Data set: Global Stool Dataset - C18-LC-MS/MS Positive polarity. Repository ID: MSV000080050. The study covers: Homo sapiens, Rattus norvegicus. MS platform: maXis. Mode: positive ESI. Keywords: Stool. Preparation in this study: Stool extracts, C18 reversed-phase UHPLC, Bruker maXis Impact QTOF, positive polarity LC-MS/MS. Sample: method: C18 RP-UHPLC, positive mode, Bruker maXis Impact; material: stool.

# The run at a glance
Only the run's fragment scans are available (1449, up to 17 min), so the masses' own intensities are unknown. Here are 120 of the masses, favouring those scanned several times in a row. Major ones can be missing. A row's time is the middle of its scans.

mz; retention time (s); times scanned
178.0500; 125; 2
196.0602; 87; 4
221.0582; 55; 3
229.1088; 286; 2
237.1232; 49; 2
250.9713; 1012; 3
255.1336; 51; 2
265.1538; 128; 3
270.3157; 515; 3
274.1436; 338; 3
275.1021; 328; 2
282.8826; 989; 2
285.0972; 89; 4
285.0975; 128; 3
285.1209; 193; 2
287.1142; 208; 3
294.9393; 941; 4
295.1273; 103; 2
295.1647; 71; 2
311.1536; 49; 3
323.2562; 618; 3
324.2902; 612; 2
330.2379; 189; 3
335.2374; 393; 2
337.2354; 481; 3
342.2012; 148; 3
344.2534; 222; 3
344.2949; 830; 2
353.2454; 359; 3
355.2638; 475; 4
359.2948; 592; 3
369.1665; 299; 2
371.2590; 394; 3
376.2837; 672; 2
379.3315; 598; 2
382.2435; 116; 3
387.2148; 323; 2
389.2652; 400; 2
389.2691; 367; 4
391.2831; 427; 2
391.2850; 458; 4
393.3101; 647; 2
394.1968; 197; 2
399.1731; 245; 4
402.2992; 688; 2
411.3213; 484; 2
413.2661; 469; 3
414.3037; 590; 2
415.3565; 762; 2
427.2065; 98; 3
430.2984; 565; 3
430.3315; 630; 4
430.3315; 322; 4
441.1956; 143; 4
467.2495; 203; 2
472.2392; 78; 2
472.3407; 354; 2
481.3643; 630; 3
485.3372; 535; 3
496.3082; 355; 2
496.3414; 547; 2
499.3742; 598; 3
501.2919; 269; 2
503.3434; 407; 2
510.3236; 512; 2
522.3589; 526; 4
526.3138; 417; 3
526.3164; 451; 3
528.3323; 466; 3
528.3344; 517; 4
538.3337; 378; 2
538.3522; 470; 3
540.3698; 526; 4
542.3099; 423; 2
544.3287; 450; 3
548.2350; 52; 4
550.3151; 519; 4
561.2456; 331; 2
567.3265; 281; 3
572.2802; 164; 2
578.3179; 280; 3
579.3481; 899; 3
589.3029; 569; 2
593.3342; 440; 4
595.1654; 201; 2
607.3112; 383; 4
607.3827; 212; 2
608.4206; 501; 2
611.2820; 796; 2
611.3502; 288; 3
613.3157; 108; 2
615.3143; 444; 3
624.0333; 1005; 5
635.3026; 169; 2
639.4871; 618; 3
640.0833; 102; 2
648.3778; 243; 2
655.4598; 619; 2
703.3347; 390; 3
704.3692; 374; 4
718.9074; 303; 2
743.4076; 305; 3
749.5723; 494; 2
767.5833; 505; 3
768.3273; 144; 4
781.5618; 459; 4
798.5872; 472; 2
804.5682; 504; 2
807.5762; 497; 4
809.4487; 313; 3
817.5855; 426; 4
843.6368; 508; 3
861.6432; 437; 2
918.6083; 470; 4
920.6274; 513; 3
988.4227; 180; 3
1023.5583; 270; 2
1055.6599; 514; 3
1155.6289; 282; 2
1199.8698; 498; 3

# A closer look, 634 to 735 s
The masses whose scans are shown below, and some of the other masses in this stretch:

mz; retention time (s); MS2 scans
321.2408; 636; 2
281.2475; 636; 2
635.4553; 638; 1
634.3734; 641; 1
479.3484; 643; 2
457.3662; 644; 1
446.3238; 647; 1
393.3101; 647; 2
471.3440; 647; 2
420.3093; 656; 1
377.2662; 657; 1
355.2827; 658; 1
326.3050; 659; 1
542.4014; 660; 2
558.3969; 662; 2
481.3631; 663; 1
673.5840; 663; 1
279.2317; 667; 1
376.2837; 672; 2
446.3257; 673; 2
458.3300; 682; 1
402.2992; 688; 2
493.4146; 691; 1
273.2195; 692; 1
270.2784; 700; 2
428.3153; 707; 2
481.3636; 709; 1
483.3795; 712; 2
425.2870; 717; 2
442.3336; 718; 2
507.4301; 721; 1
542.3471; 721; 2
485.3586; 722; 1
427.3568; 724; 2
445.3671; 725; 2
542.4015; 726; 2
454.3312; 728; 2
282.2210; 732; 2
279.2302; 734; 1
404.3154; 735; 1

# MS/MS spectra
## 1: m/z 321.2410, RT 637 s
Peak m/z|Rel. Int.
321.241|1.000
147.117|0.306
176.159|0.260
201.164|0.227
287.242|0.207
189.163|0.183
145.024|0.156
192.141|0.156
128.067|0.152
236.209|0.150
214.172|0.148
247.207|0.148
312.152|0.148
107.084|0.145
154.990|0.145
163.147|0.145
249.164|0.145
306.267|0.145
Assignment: Best ion formula, uncertain: C20H33O3+. Much of the strong signal is not assigned to this ion.

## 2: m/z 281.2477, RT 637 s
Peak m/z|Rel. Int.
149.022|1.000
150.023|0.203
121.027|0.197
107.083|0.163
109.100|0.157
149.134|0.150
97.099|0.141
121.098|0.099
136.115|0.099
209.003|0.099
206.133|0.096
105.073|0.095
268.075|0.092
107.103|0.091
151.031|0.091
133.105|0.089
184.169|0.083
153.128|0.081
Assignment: Best ion formula, uncertain: C18H33O2+. Much of the strong signal is not assigned to this ion.

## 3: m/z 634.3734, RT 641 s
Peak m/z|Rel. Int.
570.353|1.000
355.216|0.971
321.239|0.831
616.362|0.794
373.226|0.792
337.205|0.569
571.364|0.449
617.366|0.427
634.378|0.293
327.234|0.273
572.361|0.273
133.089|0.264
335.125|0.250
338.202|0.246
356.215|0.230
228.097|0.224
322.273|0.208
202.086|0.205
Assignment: Neutral losses: H2O to 616.362, CH2O2 + H2O to 570.353.

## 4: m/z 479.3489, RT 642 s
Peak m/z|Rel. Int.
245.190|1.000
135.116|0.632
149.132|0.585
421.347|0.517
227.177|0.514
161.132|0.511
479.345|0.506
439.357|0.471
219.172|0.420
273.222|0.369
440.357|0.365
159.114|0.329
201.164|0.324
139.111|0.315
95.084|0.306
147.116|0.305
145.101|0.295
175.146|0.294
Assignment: Best ion formula, uncertain: C30H48NaO3+. This ion alone may not settle the call. Estimated probability 0.87.
Assigned peaks: m/z 479.345 precursor; m/z 421.347 C30H45O+; m/z 273.222 C19H29O+; m/z 245.190 C17H25O+; m/z 201.164 C15H21+; m/z 161.132 C12H17+; m/z 149.132 C11H17+; m/z 147.116 C11H15+; m/z 145.101 C11H13+; m/z 139.111 C9H15O+; m/z 135.116 C10H15+

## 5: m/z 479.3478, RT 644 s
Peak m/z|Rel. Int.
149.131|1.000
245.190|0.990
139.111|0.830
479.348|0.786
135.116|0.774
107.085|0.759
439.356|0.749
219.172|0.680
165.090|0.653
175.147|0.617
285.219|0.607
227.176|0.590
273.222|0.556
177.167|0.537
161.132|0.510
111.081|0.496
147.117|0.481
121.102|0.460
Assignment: Ion formula C30H48NaO3+; adduct and structure open. This ion alone may not settle the call. Estimated probability 0.95.
Assigned peaks: m/z 479.348 precursor; m/z 273.222 C19H29O+; m/z 245.190 C17H25O+; m/z 175.147 C13H19+; m/z 165.090 C10H13O2+; m/z 161.132 C12H17+; m/z 147.117 C11H15+; m/z 139.111 C9H15O+; m/z 135.116 C10H15+; m/z 121.102 C9H13+; m/z 111.081 C7H11O+; m/z 107.085 C8H11+

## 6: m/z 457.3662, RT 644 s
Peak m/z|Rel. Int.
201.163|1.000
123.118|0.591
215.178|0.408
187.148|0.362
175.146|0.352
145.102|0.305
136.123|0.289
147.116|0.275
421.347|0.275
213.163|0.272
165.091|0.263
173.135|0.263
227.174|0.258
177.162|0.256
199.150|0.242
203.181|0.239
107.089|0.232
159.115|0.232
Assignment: Ion formula C30H49O3+; adduct and structure open. Estimated probability 0.98.
Assigned peaks: m/z 421.347 C30H45O+ (2 H2O lost); m/z 215.178 C16H23+; m/z 213.163 C16H21+; m/z 201.163 C15H21+; m/z 187.148 C14H19+; m/z 177.162 C13H21+; m/z 165.091 C10H13O2+; m/z 159.115 C12H15+; m/z 147.116 C11H15+; m/z 123.118 C9H15+

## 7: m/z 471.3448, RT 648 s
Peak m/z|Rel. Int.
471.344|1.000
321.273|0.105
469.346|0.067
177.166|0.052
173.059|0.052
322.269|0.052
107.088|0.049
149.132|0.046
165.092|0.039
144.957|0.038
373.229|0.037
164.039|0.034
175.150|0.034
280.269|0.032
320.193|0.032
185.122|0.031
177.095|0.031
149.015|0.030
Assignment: Best ion formula, uncertain: C30H47O4+. A better scan would help confirm this.

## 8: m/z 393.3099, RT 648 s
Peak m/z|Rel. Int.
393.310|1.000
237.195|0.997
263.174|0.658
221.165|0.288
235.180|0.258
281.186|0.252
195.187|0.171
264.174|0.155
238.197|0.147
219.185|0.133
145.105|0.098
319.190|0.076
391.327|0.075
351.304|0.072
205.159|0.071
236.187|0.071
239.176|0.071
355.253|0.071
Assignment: Ion formula C23H41N2O3+; adduct and structure open. Estimated probability 0.91.
Assigned peaks: m/z 393.310 precursor; m/z 281.186 C15H25N2O3+; m/z 263.174 C15H23N2O2+; m/z 239.176 C13H23N2O2+; m/z 237.195 C14H25N2O+; m/z 235.180 C14H23N2O+; m/z 221.165 C13H21N2O+; m/z 219.185 C14H23N2+; m/z 205.159 C14H21O+

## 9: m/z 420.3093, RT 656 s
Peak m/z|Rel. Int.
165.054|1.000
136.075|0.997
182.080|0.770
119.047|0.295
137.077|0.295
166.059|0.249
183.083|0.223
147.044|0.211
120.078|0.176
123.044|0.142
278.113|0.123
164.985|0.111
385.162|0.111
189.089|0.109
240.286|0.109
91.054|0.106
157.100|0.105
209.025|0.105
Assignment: Tentative: Tyr-C16:0 (C25H41NO4, [M+H]+), CCCCCCCCCCCCCCCC(=O)NC(Cc1ccc(O)cc1)C(=O)O, or a close isomer. The spectrum does not place double bonds or branches.
Assigned peaks: m/z 182.080 C9H12NO3+; m/z 165.054 C9H9O3+; m/z 147.044 C9H7O2+; m/z 136.075 C8H10NO+; m/z 123.044 C7H7O2+; m/z 91.054 C7H7+

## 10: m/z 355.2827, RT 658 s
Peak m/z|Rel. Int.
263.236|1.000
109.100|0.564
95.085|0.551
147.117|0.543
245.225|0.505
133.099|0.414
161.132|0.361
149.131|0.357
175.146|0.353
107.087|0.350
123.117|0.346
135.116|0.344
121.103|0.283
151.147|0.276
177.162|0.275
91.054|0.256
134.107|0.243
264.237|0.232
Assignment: Likely formula C21H38O4 ([M+H]+, ion C21H39O4+). Estimated probability 0.96.
Assigned peaks: m/z 263.236 C18H31O+ (C3H8O3 lost); m/z 245.225 C18H29+; m/z 177.162 C13H21+; m/z 175.146 C13H19+; m/z 161.132 C12H17+; m/z 151.147 C11H19+; m/z 149.131 C11H17+; m/z 147.117 C11H15+; m/z 135.116 C10H15+; m/z 133.099 C10H13+; m/z 123.117 C9H15+; m/z 109.100 C8H13+; m/z 107.087 C8H11+; m/z 95.085 C7H11+; m/z 91.054 C7H7+

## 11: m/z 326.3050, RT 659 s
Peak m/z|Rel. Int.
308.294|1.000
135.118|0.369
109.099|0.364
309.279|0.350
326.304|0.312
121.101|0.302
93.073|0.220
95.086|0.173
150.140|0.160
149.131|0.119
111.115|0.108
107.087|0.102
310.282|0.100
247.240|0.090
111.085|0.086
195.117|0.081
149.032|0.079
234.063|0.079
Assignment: Ion formula C20H40NO2+; adduct and structure open. Estimated probability 1.00.
Assigned peaks: m/z 326.304 precursor; m/z 309.279 C20H37O2+ (NH3 lost); m/z 308.294 C20H38NO+ (H2O lost); m/z 247.240 C18H31+; m/z 149.131 C11H17+; m/z 135.118 C10H15+; m/z 121.101 C9H13+; m/z 111.115 C8H15+; m/z 109.099 C8H13+; m/z 107.087 C8H11+; m/z 95.086 C7H11+

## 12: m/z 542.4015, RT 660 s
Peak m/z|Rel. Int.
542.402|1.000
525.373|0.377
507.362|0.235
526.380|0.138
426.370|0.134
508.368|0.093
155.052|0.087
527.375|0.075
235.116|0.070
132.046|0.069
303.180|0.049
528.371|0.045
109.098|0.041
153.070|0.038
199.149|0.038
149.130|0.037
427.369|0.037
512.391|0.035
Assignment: Neutral losses: NH3 to 525.373, H2O + NH3 to 507.362.

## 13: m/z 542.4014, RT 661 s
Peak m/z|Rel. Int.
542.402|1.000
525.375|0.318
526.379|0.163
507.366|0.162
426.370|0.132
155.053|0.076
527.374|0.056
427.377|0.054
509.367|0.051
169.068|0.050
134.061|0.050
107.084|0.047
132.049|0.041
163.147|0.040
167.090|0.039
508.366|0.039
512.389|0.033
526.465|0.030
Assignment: Neutral losses: NH3 to 525.375, CH2O to 512.389, H2O + NH3 to 507.366. Candidate ion formulas, none certain: C34H56NO2S+ 0.09.

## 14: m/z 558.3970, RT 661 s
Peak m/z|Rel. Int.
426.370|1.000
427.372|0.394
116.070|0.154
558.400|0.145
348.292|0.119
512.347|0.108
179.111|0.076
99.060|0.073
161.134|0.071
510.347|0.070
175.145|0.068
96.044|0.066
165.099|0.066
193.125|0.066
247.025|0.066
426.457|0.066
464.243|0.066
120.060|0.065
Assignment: Fragments with one fitting formula: 116.070 C5H10NO2+.

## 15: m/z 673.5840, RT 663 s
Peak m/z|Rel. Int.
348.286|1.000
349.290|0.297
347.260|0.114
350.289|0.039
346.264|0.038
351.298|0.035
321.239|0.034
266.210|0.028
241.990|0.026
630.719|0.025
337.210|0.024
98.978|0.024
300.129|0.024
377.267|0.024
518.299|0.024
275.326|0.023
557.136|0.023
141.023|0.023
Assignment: Ion formula C40H78N2NaO4+; adduct and structure open. Estimated probability 0.95.

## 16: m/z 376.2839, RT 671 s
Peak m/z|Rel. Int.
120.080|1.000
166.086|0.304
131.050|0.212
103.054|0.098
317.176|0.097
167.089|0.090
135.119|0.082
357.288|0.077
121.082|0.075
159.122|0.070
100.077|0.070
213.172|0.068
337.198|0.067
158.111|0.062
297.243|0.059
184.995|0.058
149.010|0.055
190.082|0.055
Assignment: Likely formula C23H37NO3 ([M+H]+, ion C23H38NO3+). Estimated probability 0.89.
Assigned peaks: m/z 166.086 C9H12NO2+; m/z 131.050 C9H7O+; m/z 120.080 C8H10N+; m/z 103.054 C8H7+

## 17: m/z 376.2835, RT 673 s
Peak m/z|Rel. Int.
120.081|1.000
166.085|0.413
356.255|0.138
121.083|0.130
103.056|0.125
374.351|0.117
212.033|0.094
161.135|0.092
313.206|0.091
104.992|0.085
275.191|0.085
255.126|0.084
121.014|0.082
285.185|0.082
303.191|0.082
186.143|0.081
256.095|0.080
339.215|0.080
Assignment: [M+H]+ of C23H37NO3; a weak lead is N-Tetradecanoylphenylalanine, CCCCCCCCCCCCCC(=O)NC(Cc1ccccc1)C(=O)O or something close to it. Estimated probability 0.59. Class: Carboxylic acids and derivatives.
Chance of each structure for C23H37NO3 [M+H]+: N-Tetradecanoylphenylalanine, CCCCCCCCCCCCCC(=O)NC(Cc1ccccc1)C(=O)O 0.45; other 0.55
Assigned peaks: m/z 303.191 C19H27O3+ (C4H11N lost); m/z 166.085 C9H12NO2+; m/z 120.081 C8H10N+

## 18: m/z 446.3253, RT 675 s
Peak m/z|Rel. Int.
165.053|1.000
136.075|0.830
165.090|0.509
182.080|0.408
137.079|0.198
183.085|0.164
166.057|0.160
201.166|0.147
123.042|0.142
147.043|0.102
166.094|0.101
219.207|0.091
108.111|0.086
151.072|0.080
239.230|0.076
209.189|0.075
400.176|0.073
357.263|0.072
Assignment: Ion formula C27H44NO4+; adduct and structure open. Estimated probability 1.00.
Assigned peaks: m/z 209.189 C14H25O+; m/z 182.080 C9H12NO3+; m/z 165.090 C10H13O2+; m/z 165.053 C9H9O3+; m/z 147.043 C9H7O2+; m/z 136.075 C8H10NO+

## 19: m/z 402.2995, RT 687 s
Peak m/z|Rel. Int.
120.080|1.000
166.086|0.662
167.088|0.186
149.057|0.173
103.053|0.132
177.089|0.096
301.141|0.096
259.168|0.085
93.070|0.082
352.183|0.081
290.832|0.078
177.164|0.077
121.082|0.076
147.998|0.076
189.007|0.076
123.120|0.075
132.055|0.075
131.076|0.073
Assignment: A weak lead: FA 16:1 amide of phenylalanine, C25H39NO3, [M+H]+. Estimated probability 0.50.
Assigned peaks: m/z 259.168 C17H23O2+; m/z 177.164 C13H21+; m/z 177.089 C11H13O2+; m/z 166.086 C9H12NO2+; m/z 120.080 C8H10N+; m/z 103.053 C8H7+; m/z 93.070 C7H9+

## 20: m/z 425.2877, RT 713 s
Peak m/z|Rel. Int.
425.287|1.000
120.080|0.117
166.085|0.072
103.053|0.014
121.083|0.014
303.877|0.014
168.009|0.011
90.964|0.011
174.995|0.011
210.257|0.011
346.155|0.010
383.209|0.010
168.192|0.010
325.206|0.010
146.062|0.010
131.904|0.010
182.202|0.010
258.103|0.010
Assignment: Fragments with one fitting formula: 120.080 C8H10N+. Possible markers: 120.080 (phenylalanine immonium).

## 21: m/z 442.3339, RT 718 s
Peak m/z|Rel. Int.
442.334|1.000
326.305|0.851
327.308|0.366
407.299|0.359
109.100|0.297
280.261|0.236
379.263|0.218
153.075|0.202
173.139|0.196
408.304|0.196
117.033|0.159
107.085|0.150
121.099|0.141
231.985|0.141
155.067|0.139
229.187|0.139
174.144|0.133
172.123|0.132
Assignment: Fragments with one fitting formula: 107.085 C8H11+.

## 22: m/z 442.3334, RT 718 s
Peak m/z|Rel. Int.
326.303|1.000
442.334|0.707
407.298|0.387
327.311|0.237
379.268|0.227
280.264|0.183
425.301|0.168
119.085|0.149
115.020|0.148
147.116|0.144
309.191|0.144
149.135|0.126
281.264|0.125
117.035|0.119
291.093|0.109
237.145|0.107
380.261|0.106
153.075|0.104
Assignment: Neutral losses: H2O + NH3 to 407.298. Fragments with one fitting formula: 119.085 C9H11+.

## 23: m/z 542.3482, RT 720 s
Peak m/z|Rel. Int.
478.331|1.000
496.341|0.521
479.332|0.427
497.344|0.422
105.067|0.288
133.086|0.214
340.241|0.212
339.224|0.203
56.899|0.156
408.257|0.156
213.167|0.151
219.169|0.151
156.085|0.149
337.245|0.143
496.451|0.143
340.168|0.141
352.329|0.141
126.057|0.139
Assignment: Neutral losses: CH2O2 to 496.341, CH2O2 + H2O to 478.331.

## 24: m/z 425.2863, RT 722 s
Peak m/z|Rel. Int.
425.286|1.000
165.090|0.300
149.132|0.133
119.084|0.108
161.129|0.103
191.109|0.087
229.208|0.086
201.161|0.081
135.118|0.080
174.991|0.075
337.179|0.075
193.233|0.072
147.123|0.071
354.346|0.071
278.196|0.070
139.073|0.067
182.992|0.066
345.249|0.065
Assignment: Best ion formula, uncertain: C22H42NaO6+. This ion alone may not settle the call.

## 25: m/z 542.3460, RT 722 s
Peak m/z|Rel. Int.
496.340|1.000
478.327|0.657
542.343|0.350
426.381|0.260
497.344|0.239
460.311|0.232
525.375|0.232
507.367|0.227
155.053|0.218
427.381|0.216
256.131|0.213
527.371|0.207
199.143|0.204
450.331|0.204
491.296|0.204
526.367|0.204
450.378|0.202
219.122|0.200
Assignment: Neutral losses: CH2O2 to 496.340, CH2O2 + H2O to 478.327.

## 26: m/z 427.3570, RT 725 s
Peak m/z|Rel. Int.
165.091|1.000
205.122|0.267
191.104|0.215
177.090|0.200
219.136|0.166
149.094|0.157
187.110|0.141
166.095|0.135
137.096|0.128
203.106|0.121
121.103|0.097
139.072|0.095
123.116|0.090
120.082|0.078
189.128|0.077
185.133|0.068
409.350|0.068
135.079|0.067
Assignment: Ion formula C29H47O2+; adduct and structure open. Estimated probability 0.94.
Chance of each structure for C29H46O2 [M+H]+: CC(C)=CCCC(C)=CCCC(C)CCCC1(C)CCc2c(C)c(O)c(C)c(C)c2O1 0.48; other 0.52
Assigned peaks: m/z 219.136 C14H19O2+; m/z 205.122 C13H17O2+; m/z 203.106 C13H15O2+; m/z 189.128 C13H17O+; m/z 187.110 C13H15O+; m/z 185.133 C14H17+; m/z 177.090 C11H13O2+; m/z 165.091 C10H13O2+; m/z 149.094 C10H13O+; m/z 137.096 C9H13O+; m/z 135.079 C9H11O+; m/z 123.116 C9H15+

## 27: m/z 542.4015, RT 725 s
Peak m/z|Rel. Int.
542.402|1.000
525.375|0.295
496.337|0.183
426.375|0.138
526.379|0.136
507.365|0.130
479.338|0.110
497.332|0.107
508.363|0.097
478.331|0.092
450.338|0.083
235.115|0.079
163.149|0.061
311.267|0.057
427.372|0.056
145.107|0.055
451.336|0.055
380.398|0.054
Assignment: Neutral losses: NH3 to 525.375, H2O + NH3 to 507.365, C3H9NO2 to 451.336. Fragments with one fitting formula: 145.107 C5H13N4O+.

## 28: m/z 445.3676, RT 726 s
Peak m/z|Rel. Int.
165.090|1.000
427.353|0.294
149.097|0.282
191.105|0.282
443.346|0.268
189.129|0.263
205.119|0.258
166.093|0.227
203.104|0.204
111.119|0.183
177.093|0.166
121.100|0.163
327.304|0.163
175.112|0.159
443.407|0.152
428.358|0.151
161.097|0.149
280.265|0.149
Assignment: Best ion formula, uncertain: C29H49O3+.

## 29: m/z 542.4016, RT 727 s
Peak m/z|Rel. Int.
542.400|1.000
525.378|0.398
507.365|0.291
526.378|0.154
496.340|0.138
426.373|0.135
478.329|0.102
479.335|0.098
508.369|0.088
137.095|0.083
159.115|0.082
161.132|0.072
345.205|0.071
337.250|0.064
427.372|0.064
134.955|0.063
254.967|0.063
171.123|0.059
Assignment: Neutral losses: H2O + NH3 to 507.365. Fragments with one fitting formula: 161.132 C12H17+.

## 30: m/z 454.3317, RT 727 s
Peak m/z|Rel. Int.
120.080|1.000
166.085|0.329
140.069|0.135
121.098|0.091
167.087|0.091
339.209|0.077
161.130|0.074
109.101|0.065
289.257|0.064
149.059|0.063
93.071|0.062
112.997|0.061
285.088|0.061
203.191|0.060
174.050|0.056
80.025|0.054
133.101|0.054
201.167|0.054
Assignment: Likely formula C29H43NO3 ([M+H]+, ion C29H44NO3+). Estimated probability 0.91.
Assigned peaks: m/z 166.085 C9H12NO2+; m/z 149.059 C9H9O2+; m/z 140.069 C7H10NO2+; m/z 133.101 C10H13+; m/z 120.080 C8H10N+; m/z 109.101 C8H13+; m/z 93.071 C7H9+

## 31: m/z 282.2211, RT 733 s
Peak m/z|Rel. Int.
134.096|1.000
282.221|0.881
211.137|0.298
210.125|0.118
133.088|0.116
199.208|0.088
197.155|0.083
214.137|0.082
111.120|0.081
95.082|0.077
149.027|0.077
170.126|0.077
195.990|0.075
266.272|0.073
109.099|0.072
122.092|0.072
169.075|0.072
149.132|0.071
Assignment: Best ion formula, uncertain: C20H28N+. Estimated probability 0.57.
Chance of each structure for C20H27N [M+H]+: DBDPA, CC(C)(C)c1ccc(Nc2ccc(C(C)(C)C)cc2)cc1 0.47; N-phenyl-4-(2,4,4-trimethylpentan-2-yl)aniline, CC(C)(C)CC(C)(C)c1ccc(Nc2ccccc2)cc1 0.05; other 0.48
Assigned peaks: m/z 282.221 precursor; m/z 149.132 C11H17+; m/z 134.096 C9H12N+

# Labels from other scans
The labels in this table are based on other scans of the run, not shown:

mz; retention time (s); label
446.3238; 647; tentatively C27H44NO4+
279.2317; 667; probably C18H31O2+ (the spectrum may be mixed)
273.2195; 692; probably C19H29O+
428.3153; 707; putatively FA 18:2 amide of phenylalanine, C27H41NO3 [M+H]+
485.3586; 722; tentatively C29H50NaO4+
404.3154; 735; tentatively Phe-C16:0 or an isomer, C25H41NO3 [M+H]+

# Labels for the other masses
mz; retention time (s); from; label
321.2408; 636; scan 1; tentatively C20H33O3+ (the spectrum may be mixed)
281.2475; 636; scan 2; tentatively C18H33O2+ (the spectrum may be mixed)
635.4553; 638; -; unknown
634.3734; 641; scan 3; unknown
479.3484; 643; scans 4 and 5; tentatively C30H48NaO3+
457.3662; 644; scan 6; C30H49O3+
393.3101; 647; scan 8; C23H41N2O3+
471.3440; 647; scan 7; tentatively C30H47O4+
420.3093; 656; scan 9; tentatively Tyr-C16:0 or an isomer, C25H41NO4 [M+H]+
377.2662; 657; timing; probably [M+Na]+ of the molecule that gives 355.2827 (C21H38O4)
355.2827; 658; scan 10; probably C21H38O4 [M+H]+
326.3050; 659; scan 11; C20H40NO2+
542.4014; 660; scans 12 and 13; unknown
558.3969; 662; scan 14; unknown
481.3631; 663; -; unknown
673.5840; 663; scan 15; C40H78N2NaO4+
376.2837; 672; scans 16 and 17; tentatively N-Tetradecanoylphenylalanine or an isomer, C23H37NO3 [M+H]+
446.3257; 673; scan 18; C27H44NO4+
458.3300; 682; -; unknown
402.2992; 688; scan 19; tentatively FA 16:1 amide of phenylalanine, C25H39NO3 [M+H]+
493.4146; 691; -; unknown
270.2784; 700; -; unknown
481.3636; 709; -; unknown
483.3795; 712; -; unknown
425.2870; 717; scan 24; tentatively C22H42NaO6+
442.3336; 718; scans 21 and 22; unknown
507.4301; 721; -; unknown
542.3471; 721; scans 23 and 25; unknown
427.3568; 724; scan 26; C29H47O2+
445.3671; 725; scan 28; tentatively C29H49O3+
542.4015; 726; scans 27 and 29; unknown
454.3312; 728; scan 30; probably C29H43NO3 [M+H]+
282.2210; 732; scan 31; tentatively C20H28N+
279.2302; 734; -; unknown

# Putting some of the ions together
- At 658 s, 2 masses probably come from one molecule, C21H38O4: 355.2827 [M+H]+ and 377.2662 [M+Na]+.